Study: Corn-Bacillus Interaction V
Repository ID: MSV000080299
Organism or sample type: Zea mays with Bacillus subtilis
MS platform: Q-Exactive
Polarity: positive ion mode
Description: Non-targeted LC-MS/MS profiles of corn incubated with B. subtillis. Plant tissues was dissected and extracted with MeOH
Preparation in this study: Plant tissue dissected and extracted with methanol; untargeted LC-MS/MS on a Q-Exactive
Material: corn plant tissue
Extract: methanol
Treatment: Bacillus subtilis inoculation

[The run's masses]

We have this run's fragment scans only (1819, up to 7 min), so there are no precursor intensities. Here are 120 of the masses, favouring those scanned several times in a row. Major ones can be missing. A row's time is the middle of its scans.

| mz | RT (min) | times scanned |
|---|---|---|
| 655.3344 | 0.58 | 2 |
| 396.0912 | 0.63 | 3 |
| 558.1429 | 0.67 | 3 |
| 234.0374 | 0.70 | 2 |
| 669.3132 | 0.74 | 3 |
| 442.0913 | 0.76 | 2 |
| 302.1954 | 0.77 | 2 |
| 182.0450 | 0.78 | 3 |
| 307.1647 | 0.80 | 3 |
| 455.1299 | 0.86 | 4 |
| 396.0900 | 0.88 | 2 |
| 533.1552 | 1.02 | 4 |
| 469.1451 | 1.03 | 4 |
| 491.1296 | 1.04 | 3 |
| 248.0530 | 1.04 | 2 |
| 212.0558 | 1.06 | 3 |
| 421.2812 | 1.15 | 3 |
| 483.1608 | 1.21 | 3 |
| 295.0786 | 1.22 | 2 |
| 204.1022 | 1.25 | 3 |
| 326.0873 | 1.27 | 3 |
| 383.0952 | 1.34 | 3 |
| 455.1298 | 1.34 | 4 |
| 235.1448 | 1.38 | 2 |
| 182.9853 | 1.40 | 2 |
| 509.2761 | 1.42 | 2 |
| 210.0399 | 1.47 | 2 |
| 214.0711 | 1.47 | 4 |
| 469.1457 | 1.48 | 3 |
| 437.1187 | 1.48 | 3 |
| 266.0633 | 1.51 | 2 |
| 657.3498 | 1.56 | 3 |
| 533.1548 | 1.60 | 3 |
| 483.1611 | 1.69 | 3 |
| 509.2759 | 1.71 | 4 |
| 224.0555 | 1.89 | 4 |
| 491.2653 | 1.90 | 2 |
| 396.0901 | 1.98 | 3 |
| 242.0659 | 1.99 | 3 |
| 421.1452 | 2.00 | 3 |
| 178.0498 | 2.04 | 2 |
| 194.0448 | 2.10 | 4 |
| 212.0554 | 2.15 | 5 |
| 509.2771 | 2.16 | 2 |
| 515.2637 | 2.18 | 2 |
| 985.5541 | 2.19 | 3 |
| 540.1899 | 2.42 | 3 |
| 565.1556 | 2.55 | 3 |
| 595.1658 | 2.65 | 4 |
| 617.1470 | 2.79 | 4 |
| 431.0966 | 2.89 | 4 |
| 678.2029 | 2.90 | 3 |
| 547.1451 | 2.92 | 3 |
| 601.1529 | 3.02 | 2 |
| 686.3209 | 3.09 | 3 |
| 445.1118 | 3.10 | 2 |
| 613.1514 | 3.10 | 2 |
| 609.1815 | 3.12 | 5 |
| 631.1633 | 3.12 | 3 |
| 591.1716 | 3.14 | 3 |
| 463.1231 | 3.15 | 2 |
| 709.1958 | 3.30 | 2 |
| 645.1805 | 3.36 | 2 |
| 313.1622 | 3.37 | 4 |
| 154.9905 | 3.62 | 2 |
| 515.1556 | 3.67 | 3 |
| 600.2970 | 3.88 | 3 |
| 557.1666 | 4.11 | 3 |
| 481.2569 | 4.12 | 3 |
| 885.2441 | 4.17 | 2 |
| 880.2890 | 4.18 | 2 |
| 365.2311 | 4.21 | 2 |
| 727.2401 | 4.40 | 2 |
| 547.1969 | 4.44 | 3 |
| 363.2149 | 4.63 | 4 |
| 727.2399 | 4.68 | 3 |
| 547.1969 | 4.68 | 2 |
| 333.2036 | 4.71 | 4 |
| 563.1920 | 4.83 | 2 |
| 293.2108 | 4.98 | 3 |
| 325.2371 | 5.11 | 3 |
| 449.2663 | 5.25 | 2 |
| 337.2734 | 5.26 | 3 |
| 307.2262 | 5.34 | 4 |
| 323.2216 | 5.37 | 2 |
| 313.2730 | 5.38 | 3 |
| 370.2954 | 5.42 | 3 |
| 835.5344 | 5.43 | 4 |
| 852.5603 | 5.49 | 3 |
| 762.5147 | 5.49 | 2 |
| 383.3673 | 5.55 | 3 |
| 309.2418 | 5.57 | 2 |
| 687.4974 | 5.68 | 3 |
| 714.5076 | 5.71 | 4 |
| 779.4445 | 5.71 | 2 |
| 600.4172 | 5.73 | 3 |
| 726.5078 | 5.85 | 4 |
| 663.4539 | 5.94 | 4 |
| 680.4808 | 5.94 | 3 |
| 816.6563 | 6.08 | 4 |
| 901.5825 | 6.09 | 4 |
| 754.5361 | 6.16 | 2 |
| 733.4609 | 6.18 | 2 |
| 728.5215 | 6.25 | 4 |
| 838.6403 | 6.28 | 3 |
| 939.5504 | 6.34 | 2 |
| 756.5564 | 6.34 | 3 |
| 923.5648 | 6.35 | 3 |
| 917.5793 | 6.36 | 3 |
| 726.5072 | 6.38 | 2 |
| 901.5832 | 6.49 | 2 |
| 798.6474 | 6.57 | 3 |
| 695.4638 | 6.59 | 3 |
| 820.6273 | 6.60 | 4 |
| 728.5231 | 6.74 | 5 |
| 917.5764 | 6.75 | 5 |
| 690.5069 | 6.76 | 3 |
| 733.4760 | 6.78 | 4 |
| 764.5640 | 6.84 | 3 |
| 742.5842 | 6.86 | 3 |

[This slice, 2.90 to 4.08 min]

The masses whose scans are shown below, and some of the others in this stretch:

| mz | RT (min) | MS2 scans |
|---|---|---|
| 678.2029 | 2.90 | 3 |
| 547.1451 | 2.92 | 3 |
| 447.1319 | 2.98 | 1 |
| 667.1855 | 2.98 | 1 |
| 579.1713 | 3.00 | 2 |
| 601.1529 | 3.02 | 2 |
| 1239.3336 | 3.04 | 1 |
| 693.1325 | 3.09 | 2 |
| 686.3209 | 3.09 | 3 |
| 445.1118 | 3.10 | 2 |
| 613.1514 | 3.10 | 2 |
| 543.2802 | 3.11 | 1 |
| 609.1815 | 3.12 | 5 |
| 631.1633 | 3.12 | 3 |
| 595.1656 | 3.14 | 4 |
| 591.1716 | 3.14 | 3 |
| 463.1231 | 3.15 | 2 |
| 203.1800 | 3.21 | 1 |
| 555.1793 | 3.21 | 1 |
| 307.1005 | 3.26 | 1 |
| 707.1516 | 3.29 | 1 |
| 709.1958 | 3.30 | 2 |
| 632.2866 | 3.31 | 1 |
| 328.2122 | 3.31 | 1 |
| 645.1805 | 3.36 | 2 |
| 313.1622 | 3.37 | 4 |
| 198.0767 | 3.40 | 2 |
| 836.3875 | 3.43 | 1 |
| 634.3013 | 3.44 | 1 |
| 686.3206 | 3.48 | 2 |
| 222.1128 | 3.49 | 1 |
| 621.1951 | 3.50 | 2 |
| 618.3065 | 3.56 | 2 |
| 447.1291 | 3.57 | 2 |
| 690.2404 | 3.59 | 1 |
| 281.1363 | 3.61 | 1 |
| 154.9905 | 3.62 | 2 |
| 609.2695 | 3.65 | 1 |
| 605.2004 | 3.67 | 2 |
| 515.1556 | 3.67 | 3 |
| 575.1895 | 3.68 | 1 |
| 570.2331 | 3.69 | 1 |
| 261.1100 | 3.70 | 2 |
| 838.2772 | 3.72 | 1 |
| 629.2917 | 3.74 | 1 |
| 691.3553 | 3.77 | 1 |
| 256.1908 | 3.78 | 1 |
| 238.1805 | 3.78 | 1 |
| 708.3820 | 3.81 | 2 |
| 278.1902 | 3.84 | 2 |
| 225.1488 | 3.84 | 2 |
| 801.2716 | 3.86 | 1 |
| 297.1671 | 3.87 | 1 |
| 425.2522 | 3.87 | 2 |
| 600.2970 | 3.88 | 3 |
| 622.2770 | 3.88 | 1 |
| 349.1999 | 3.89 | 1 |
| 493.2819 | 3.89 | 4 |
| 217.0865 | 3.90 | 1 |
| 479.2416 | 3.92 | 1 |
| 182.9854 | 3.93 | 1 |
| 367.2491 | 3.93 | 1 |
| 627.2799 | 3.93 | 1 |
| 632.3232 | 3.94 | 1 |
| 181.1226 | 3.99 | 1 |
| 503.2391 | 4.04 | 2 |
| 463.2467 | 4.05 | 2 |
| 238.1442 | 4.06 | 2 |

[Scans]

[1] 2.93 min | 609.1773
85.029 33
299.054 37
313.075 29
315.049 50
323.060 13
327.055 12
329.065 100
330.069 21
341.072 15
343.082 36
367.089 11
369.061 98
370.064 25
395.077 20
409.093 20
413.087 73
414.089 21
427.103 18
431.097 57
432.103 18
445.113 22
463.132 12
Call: Likely formula C28H32O15 ([M+H]+, ion C28H33O15+).
Fragment ions: 85.029: C4H5O2+ | 299.054: C16H11O6+ | 313.075: C10H17O11+ | 315.049: C16H11O7+ | 323.060: C11H15O11+ | 327.055: C10H15O12+ | 329.065: C17H13O7+ | 341.072: C11H17O12+ | 343.082: C18H15O7+ | 367.089: C13H19O12+ | 369.061: C19H13O8+ | 413.087: C21H17O9+ (C7H16O6 lost) | 427.103: C22H19O9+ (C6H14O6 lost) | 431.097: C21H19O10+ (C7H14O5 lost) | 445.113: C22H21O10+ (C6H12O5 lost)

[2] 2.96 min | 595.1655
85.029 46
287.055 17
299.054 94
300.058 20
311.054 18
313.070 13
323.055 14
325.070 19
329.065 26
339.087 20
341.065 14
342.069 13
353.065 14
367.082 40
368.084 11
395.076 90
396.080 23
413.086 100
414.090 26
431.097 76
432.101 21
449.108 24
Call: Composition C27H31O15+; not identified further.
Fragment ions: 85.029: C4H5O2+ | 287.055: C15H11O6+ | 299.054: C16H11O6+ | 311.054: C17H11O6+ | 313.070: C17H13O6+ | 323.055: C18H11O6+ | 325.070: C18H13O6+ | 329.065: C17H13O7+ | 339.087: C19H15O6+ | 341.065: C18H13O7+ | 353.065: C19H13O7+ | 367.082: C20H15O7+ | 413.086: C21H17O9+ (C6H14O6 lost) | 431.097: C21H19O10+ (C6H12O5 lost) | 449.108: C21H21O11+ (C6H10O4 lost)

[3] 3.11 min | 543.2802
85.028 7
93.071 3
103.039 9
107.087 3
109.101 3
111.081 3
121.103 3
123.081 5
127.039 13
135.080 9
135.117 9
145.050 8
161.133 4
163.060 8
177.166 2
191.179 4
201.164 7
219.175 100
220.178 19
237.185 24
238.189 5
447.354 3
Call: Composition C27H43O11+; not identified further.
Fragment ions: 85.028: C4H5O2+ | 103.039: C4H7O3+ | 123.081: C8H11O+ | 127.039: C6H7O3+ | 135.080: C9H11O+ | 135.117: C10H15+ | 145.050: C6H9O4+ | 161.133: C12H17+ | 163.060: C6H11O5+ | 191.179: C14H23+ | 201.164: C15H21+ | 219.175: C15H23O+ | 237.185: C15H25O2+

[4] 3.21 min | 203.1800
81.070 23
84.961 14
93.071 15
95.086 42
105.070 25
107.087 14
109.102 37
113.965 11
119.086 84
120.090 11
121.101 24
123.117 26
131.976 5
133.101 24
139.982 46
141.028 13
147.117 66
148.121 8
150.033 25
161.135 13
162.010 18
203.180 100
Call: Composition C15H23+; not identified further.
Fragment ions: 81.070: C6H9+ (C9H14 lost) | 93.071: C7H9+ (C8H14 lost) | 95.086: C7H11+ (C8H12 lost) | 105.070: C8H9+ (C7H14 lost) | 119.086: C9H11+ (C6H12 lost) | 121.101: C9H13+ (C6H10 lost) | 123.117: C9H15+ (C6H8 lost) | 133.101: C10H13+ (C5H10 lost) | 147.117: C11H15+ (C4H8 lost) | 203.180: C15H23+ precursor

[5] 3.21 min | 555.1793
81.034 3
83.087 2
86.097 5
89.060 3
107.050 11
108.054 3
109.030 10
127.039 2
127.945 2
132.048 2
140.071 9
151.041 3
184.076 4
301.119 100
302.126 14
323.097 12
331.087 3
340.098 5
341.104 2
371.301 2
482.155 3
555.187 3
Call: By mass alone: 140.071 C7H10NO2+, 86.097 C5H12N+.

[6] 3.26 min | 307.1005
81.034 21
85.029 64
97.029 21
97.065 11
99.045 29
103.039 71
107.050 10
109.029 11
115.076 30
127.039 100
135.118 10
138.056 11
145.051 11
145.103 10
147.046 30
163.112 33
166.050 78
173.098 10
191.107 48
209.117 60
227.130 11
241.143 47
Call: Best ion formula, uncertain: C12H19O9+. This scan alone may not settle the call.
Chance of each structure for C12H20O10 [M+H-H2O]+: CC(O)(CC(=O)O)CC(=O)OCC1OC(O)C(O)C(O)C1O: 0.24 | OCC1=CC(O)C(O)C(OC2C(CO)OC(O)C(O)C2O)O1: 0.03 | none of these: 0.73
Fragment ions: 81.034: C5H5O+ | 85.029: C4H5O2+ | 97.029: C5H5O2+ | 97.065: C6H9O+ | 99.045: C5H7O2+ | 103.039: C4H7O3+ | 107.050: C7H7O+ | 109.029: C6H5O2+ (C6H14O7 lost) | 127.039: C6H7O3+ (C6H12O6 lost)

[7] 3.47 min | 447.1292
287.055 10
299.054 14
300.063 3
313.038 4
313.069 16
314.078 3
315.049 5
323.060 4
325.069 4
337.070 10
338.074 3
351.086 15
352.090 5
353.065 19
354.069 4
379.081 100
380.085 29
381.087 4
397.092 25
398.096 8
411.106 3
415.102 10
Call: Likely formula C22H22O10 ([M+H]+, ion C22H23O10+).
Fragment ions: 287.055: C15H11O6+ (C7H12O4 lost) | 299.054: C16H11O6+ (C6H12O4 lost) | 313.069: C17H13O6+ (C5H10O4 lost) | 315.049: C16H11O7+ (C6H12O3 lost) | 337.070: C19H13O6+ | 351.086: C20H15O6+ | 353.065: C19H13O7+ | 379.081: C21H15O7+ | 397.092: C21H17O8+ | 415.102: C21H19O9+ (CH4O lost)

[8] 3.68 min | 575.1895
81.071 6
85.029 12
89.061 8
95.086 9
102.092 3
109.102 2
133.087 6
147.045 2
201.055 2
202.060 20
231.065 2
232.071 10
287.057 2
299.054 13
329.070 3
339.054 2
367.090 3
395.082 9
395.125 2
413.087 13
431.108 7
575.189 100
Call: Likely formula C30H32O10 ([M+Na]+, ion C30H32NaO10+). Another ion of the same compound would help confirm this.
Fragment ions: 81.071: C6H9+ | 85.029: C4H5O2+ | 89.061: C4H9O2+ | 95.086: C7H11+ | 109.102: C8H13+ | 201.055: C12H9O3+ | 202.060: C10H11NaO3+• | 231.065: C13H11O4+ | 232.071: C11H13NaO4+• | 395.125: C24H20NaO4+ (C6H12O6 lost) | 413.087: C21H17O9+ (C9H15NaO lost) | 575.189: C30H32NaO10+ precursor

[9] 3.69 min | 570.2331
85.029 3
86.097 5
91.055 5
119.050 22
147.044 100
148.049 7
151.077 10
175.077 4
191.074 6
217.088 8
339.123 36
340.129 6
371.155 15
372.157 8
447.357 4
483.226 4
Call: Elutes with scan 8, and together they fit one molecule, C30H32O10, as [M+Na]+ there and [M+NH4]+ here. That would make the ion C30H36NO10+.
Fragment ions: 91.055: C7H7+ | 147.044: C9H7O2+ | 339.123: C20H19O5+ | 371.155: C17H25NO8+•

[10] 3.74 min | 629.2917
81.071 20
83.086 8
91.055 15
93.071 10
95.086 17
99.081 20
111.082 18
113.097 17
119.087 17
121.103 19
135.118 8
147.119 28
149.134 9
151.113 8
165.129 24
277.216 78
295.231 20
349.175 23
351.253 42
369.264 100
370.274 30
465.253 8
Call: By mass alone: 99.081 C6H11O+, 95.086 C7H11+, 93.071 C7H9+, 91.055 C7H7+, 83.086 C6H11+.

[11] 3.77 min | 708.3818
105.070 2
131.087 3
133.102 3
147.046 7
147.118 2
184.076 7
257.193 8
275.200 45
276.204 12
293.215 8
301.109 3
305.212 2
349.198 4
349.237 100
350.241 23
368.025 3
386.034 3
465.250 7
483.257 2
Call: Likely formula C33H54O15 ([M+NH4]+, ion C33H58NO15+). Class: Fatty Acyls.
Chance of each structure for C33H54O15 [M+NH4]+: CCC=CCC1C(=O)C=CC1CCCCCCCC(=O)OC(CO)COC1OC(COC2OC(CO)C(O)C(O)C2O)C(O)C(O)C1O: 0.11 | CCC=CCC1C(=O)C=CC1CCCCCCCC(=O)OCC(O)COC1OC(COC2OC(CO)C(O)C(O)C2O)C(O)C(O)C1O (in silico): 0.04 | none of these: 0.85
Fragment ions: 184.076: C12H10NO+ | 275.200: C18H27O2+ | 349.237: C21H33O4+

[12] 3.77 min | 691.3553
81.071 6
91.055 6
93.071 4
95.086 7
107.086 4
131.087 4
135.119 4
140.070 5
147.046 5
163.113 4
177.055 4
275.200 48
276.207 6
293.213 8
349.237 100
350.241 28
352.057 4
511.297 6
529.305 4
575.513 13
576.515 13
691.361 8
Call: Appears at about the same time as scan 11, and the two masses fit one molecule, C33H54O15, as [M+NH4]+ there and [M+H]+ here. So this ion is probably C33H55O15+.
Fragment ions: 81.071: C6H9+ | 91.055: C7H7+ | 95.086: C7H11+ | 177.055: C10H9O3+ | 275.200: C18H27O2+ | 349.237: C21H33O4+ | 691.361: C33H55O15+ precursor

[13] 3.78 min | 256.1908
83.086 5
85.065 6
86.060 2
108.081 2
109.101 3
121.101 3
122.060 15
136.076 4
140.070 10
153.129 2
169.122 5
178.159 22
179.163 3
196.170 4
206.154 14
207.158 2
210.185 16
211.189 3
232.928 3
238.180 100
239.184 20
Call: Likely formula C14H25NO3 ([M+H]+, ion C14H26NO3+).
Fragment ions: 83.086: C6H11+ (C8H15NO3 lost) | 85.065: C5H9O+ (C9H17NO2 lost) | 122.060: C7H8NO+ | 140.070: C7H10NO2+ (C7H16O lost) | 169.122: C10H17O2+ (C4H9NO lost) | 178.159: C12H20N+ (C2H6O3 lost) | 196.170: C12H22NO+ (C2H4O2 lost) | 206.154: C13H20NO+ | 210.185: C13H24NO+ (CH2O2 lost) | 238.180: C14H24NO2+ (H2O lost)

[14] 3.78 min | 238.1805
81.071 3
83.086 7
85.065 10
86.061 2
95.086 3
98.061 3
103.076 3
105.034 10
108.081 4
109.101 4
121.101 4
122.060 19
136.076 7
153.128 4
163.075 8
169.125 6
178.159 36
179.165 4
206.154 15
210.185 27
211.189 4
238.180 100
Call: Elutes with scan 13, and together they fit one molecule, C14H25NO3, as [M+H]+ there and [M+H-H2O]+ here. That would make the ion C14H24NO2+.
Fragment ions: 81.071: C6H9+ (C8H15NO2 lost) | 83.086: C6H11+ (C8H13NO2 lost) | 85.065: C5H9O+ (C9H15NO lost) | 86.061: C4H8NO+ (C10H16O lost) | 95.086: C7H11+ (C7H13NO2 lost) | 98.061: C5H8NO+ (C9H16O lost) | 105.034: C7H5O+ | 108.081: C7H10N+ (C7H14O2 lost) | 109.101: C8H13+ (C6H11NO2 lost) | 121.101: C9H13+ (C5H11NO2 lost) | 122.060: C7H8NO+ (C7H16O lost) | 136.076: C8H10NO+ (C6H14O lost) | 153.128: C10H17O+ (C4H7NO lost) | 178.159: C12H20N+ (C2H4O2 lost) | 206.154: C13H20NO+ (CH4O lost) | 210.185: C13H24NO+ (CO lost) | 238.180: C14H24NO2+ precursor

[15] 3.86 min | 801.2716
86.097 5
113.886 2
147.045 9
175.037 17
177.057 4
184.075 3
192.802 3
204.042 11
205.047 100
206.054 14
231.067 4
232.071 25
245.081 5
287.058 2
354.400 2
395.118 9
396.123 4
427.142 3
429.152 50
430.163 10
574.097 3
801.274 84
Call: Best ion formula, uncertain: C41H46NaO15+.
Fragment ions: 175.037: C8H8NaO3+ | 204.042: C11H8O4+• | 205.047: C9H10NaO4+ | 232.071: C11H13NaO4+• | 245.081: C14H13O4+ | 430.163: C23H26O8+• | 801.274: C41H46NaO15+ precursor

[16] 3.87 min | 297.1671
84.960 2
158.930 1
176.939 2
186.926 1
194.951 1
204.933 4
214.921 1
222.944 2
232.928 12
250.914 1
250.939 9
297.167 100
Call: Likely inorganic or metal-containing ion.

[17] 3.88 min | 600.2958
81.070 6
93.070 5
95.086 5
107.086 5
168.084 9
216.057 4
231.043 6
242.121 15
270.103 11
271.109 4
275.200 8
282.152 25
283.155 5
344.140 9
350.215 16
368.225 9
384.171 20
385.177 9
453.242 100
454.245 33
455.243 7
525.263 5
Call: Best ion formula, uncertain: C28H46N3O9S+. Another ion of the same compound would help confirm this.
Fragment ions: 81.070: C6H9+ | 93.070: C7H9+ | 95.086: C7H11+ | 107.086: C8H11+ | 168.084: C9H14NS+ | 242.121: C12H20NO2S+ | 270.103: C18H12N3+ | 275.200: C18H27O2+ | 282.152: C15H24NO2S+ | 350.215: C20H32NO2S+ | 368.225: C20H34NO3S+ | 384.171: C18H28N2O5S+• | 453.242: C23H37N2O5S+ (C5H9NO4 lost) | 525.263: C26H41N2O7S+ (C2H5NO2 lost)

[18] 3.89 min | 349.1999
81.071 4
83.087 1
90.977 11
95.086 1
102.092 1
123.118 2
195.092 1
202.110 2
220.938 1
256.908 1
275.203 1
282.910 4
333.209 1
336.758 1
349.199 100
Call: Best ion formula, uncertain: C20H29O5+. This scan alone may not settle the call.

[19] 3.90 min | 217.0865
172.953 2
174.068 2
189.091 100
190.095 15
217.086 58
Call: Best ion formula, uncertain: C13H13O3+.
Fragment ions: 189.091: C12H13O2+ (CO lost) | 217.086: C13H13O3+ precursor

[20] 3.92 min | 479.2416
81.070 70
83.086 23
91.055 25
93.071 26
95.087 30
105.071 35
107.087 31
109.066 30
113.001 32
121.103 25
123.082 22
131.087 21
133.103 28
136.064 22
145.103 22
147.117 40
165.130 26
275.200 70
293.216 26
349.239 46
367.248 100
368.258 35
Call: By mass alone: 147.117 C11H15+, 91.055 C7H7+, 83.086 C6H11+, 81.070 C6H9+. Often a marker: 91.055 (benzyl or tropylium); isomers are possible.

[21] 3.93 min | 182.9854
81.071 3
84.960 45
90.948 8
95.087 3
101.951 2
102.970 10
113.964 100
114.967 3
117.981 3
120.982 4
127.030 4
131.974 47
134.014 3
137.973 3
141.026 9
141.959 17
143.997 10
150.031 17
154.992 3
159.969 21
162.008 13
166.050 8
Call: Likely inorganic or metal-containing ion.

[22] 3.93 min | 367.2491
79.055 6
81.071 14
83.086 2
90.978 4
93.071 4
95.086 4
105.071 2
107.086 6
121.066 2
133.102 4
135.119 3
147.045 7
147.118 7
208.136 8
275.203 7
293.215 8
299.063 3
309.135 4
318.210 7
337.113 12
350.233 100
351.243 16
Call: Best ion formula, uncertain: C21H35O5+. This scan alone may not settle the call. Some main peaks are unassigned, so the spectrum may be mixed.

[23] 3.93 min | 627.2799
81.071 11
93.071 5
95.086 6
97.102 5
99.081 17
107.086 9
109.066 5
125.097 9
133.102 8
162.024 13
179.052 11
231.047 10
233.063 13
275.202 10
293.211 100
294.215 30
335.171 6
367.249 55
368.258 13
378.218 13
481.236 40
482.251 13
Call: By mass alone: 133.102 C10H13+, 107.086 C8H11+, 95.086 C7H11+, 81.071 C6H9+.

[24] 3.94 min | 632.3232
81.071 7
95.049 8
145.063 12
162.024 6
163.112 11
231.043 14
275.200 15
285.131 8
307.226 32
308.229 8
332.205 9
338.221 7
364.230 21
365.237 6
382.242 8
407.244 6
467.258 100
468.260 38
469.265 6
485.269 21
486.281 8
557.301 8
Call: By mass alone: 163.112 C11H15O+, 81.071 C6H9+.

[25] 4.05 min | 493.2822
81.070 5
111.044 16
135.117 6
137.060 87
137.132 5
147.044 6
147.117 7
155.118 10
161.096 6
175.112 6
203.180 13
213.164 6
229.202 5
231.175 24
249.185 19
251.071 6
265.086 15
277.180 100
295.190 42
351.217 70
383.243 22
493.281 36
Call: [M+H]+ of C28H36N4O4; a weak lead is O=C1C2c3cc(ccc3OC2c2ccc(O)cc2)C2CC(O)=NCCCN1CCCCNCCCN2 or something close to it. Class: 2-arylbenzofuran flavonoids. This scan alone may not settle the call.
Chance of each structure for C28H36N4O4 [M+H]+: O=C1C2c3cc(ccc3OC2c2ccc(O)cc2)C2CC(O)=NCCCN1CCCCNCCCN2: 0.30 | O=C1CC2NCCCCNCCCN(CCCN1)C(=O)C1c3cc2ccc3OC1c1ccc(O)cc1: 0.07 | O=C1CC2NCCCNCCCCN(CCCN1)C(=O)C=Cc1ccc(O)c(c1)Oc1ccc2cc1: 0.06 | O=C1CC2NCCCNCCCCN(CCCN1)C(=O)C1c3c(cccc32)OC1c1ccc(O)cc1: 0.05 | none of these: 0.52
Fragment ions: 81.070: C6H9+ | 111.044: C6H7O2+ | 135.117: C10H15+ | 137.060: C8H9O2+ | 137.132: C10H17+ | 147.044: C9H7O2+ | 147.117: C11H15+ | 155.118: C8H15N2O+ | 161.096: C11H13O+ | 175.112: C12H15O+ | 203.180: C15H23+ | 213.164: C16H21+ | 229.202: C11H25N4O+ | 231.175: C16H23O+ | 249.185: C16H25O2+ | 251.071: C16H11O3+ | 265.086: C17H13O3+ | 277.180: C17H25O3+ | 351.217: C21H27N4O+ (C7H10O3 lost) | 383.243: C22H31N4O2+ (C6H6O2 lost) | 493.281: C28H37N4O4+ precursor

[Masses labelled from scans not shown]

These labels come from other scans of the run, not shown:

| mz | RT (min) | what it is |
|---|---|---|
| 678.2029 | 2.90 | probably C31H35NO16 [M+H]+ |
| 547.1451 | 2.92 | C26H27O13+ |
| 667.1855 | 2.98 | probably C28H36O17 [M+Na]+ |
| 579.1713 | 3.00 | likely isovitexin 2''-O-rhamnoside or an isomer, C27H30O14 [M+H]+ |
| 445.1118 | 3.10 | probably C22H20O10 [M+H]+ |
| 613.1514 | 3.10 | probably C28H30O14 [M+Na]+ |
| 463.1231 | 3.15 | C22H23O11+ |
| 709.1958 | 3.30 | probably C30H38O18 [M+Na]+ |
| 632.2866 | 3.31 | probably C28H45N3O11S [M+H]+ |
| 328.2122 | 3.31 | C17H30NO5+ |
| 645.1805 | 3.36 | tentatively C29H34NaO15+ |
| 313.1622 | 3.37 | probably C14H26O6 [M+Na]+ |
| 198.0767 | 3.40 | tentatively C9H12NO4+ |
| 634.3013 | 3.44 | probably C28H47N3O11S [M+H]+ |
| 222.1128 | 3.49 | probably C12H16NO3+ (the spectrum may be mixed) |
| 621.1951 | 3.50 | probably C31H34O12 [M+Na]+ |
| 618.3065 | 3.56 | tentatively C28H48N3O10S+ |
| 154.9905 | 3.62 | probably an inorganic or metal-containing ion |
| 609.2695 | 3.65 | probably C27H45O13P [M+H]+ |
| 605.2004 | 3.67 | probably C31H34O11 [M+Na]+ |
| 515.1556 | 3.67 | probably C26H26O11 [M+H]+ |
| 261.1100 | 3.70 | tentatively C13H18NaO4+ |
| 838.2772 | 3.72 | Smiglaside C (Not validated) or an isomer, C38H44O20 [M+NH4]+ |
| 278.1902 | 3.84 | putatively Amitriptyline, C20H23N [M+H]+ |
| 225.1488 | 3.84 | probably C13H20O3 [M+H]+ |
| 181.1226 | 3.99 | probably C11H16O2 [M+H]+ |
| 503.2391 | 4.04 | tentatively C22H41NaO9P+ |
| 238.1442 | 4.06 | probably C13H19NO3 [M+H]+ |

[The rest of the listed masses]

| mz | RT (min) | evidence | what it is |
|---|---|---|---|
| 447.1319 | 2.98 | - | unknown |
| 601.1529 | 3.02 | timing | probably [M+Na]+ of the molecule that gives 579.1713 (likely isovitexin 2''-O-rhamnoside or an isomer) |
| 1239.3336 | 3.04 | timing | probably [2M+Na]+ of the molecule that gives 609.1815 (C28H32O15) |
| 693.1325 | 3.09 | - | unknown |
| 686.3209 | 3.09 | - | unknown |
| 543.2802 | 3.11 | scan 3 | C27H43O11+ |
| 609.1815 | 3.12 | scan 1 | probably C28H32O15 [M+H]+ |
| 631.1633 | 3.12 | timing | probably [M+Na]+ of the molecule that gives 609.1815 (C28H32O15) |
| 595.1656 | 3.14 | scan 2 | C27H31O15+ |
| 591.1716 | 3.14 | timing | probably [M+H-H2O]+ of the molecule that gives 609.1815 (C28H32O15) |
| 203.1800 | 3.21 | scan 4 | C15H23+ |
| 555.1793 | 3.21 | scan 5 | unknown |
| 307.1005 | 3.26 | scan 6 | tentatively C12H19O9+ |
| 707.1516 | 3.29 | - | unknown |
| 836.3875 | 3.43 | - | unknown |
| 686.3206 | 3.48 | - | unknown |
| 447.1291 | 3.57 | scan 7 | probably C22H22O10 [M+H]+ |
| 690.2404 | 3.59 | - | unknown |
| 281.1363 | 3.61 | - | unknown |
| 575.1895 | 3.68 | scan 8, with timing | probably [M+Na]+ of the molecule that gives 570.2331 (C30H32O10) |
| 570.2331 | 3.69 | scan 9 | probably C30H32O10 [M+NH4]+ |
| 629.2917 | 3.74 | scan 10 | unknown |
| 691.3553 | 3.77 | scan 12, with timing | probably [M+H]+ of the molecule that gives 708.3820 (C33H54O15) |
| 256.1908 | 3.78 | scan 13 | probably C14H25NO3 [M+H]+ |
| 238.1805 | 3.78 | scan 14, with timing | probably [M+H-H2O]+ of the molecule that gives 256.1908 (C14H25NO3) |
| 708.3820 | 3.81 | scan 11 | probably C33H54O15 [M+NH4]+ |
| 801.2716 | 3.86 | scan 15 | tentatively C41H46NaO15+ |
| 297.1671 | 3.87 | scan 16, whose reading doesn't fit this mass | unknown |
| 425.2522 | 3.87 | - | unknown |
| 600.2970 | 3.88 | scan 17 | tentatively C28H46N3O9S+ |
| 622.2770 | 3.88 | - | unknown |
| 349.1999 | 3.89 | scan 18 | tentatively C20H29O5+ |
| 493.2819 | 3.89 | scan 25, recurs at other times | tentatively O=C1C2c3cc(ccc3OC2c2ccc(O)cc2)C2CC(O)=NCCCN1CCCCNCCCN2 or an isomer, C28H36N4O4 [M+H]+ (perhaps background, or a peak's tail) |
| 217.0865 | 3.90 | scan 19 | tentatively C13H13O3+ |
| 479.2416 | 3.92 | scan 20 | unknown |
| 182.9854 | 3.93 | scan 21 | probably an inorganic or metal-containing ion |
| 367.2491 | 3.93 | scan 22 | tentatively C21H35O5+ (the spectrum may be mixed) |
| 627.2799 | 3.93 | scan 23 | unknown |
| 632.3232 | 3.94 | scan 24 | unknown |
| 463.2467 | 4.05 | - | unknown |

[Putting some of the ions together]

- At 3.00 min, 2 masses probably come from one molecule, likely isovitexin 2''-O-rhamnoside or an isomer (C27H30O14): 579.1713 [M+H]+ and 601.1529 [M+Na]+.
- At 3.12 min, 4 masses probably come from one molecule, C28H32O15: 609.1815 [M+H]+, 631.1633 [M+Na]+, 591.1716 [M+H-H2O]+ and 1239.3336 [2M+Na]+.
- At 3.69 min, 2 masses probably come from one molecule, C30H32O10: 570.2331 [M+NH4]+ and 575.1895 [M+Na]+.
- At 3.78 min, 2 masses probably come from one molecule, C14H25NO3: 256.1908 [M+H]+ and 238.1805 [M+H-H2O]+.
- At 3.81 min, 2 masses probably come from one molecule, C33H54O15: 708.3820 [M+NH4]+ and 691.3553 [M+H]+.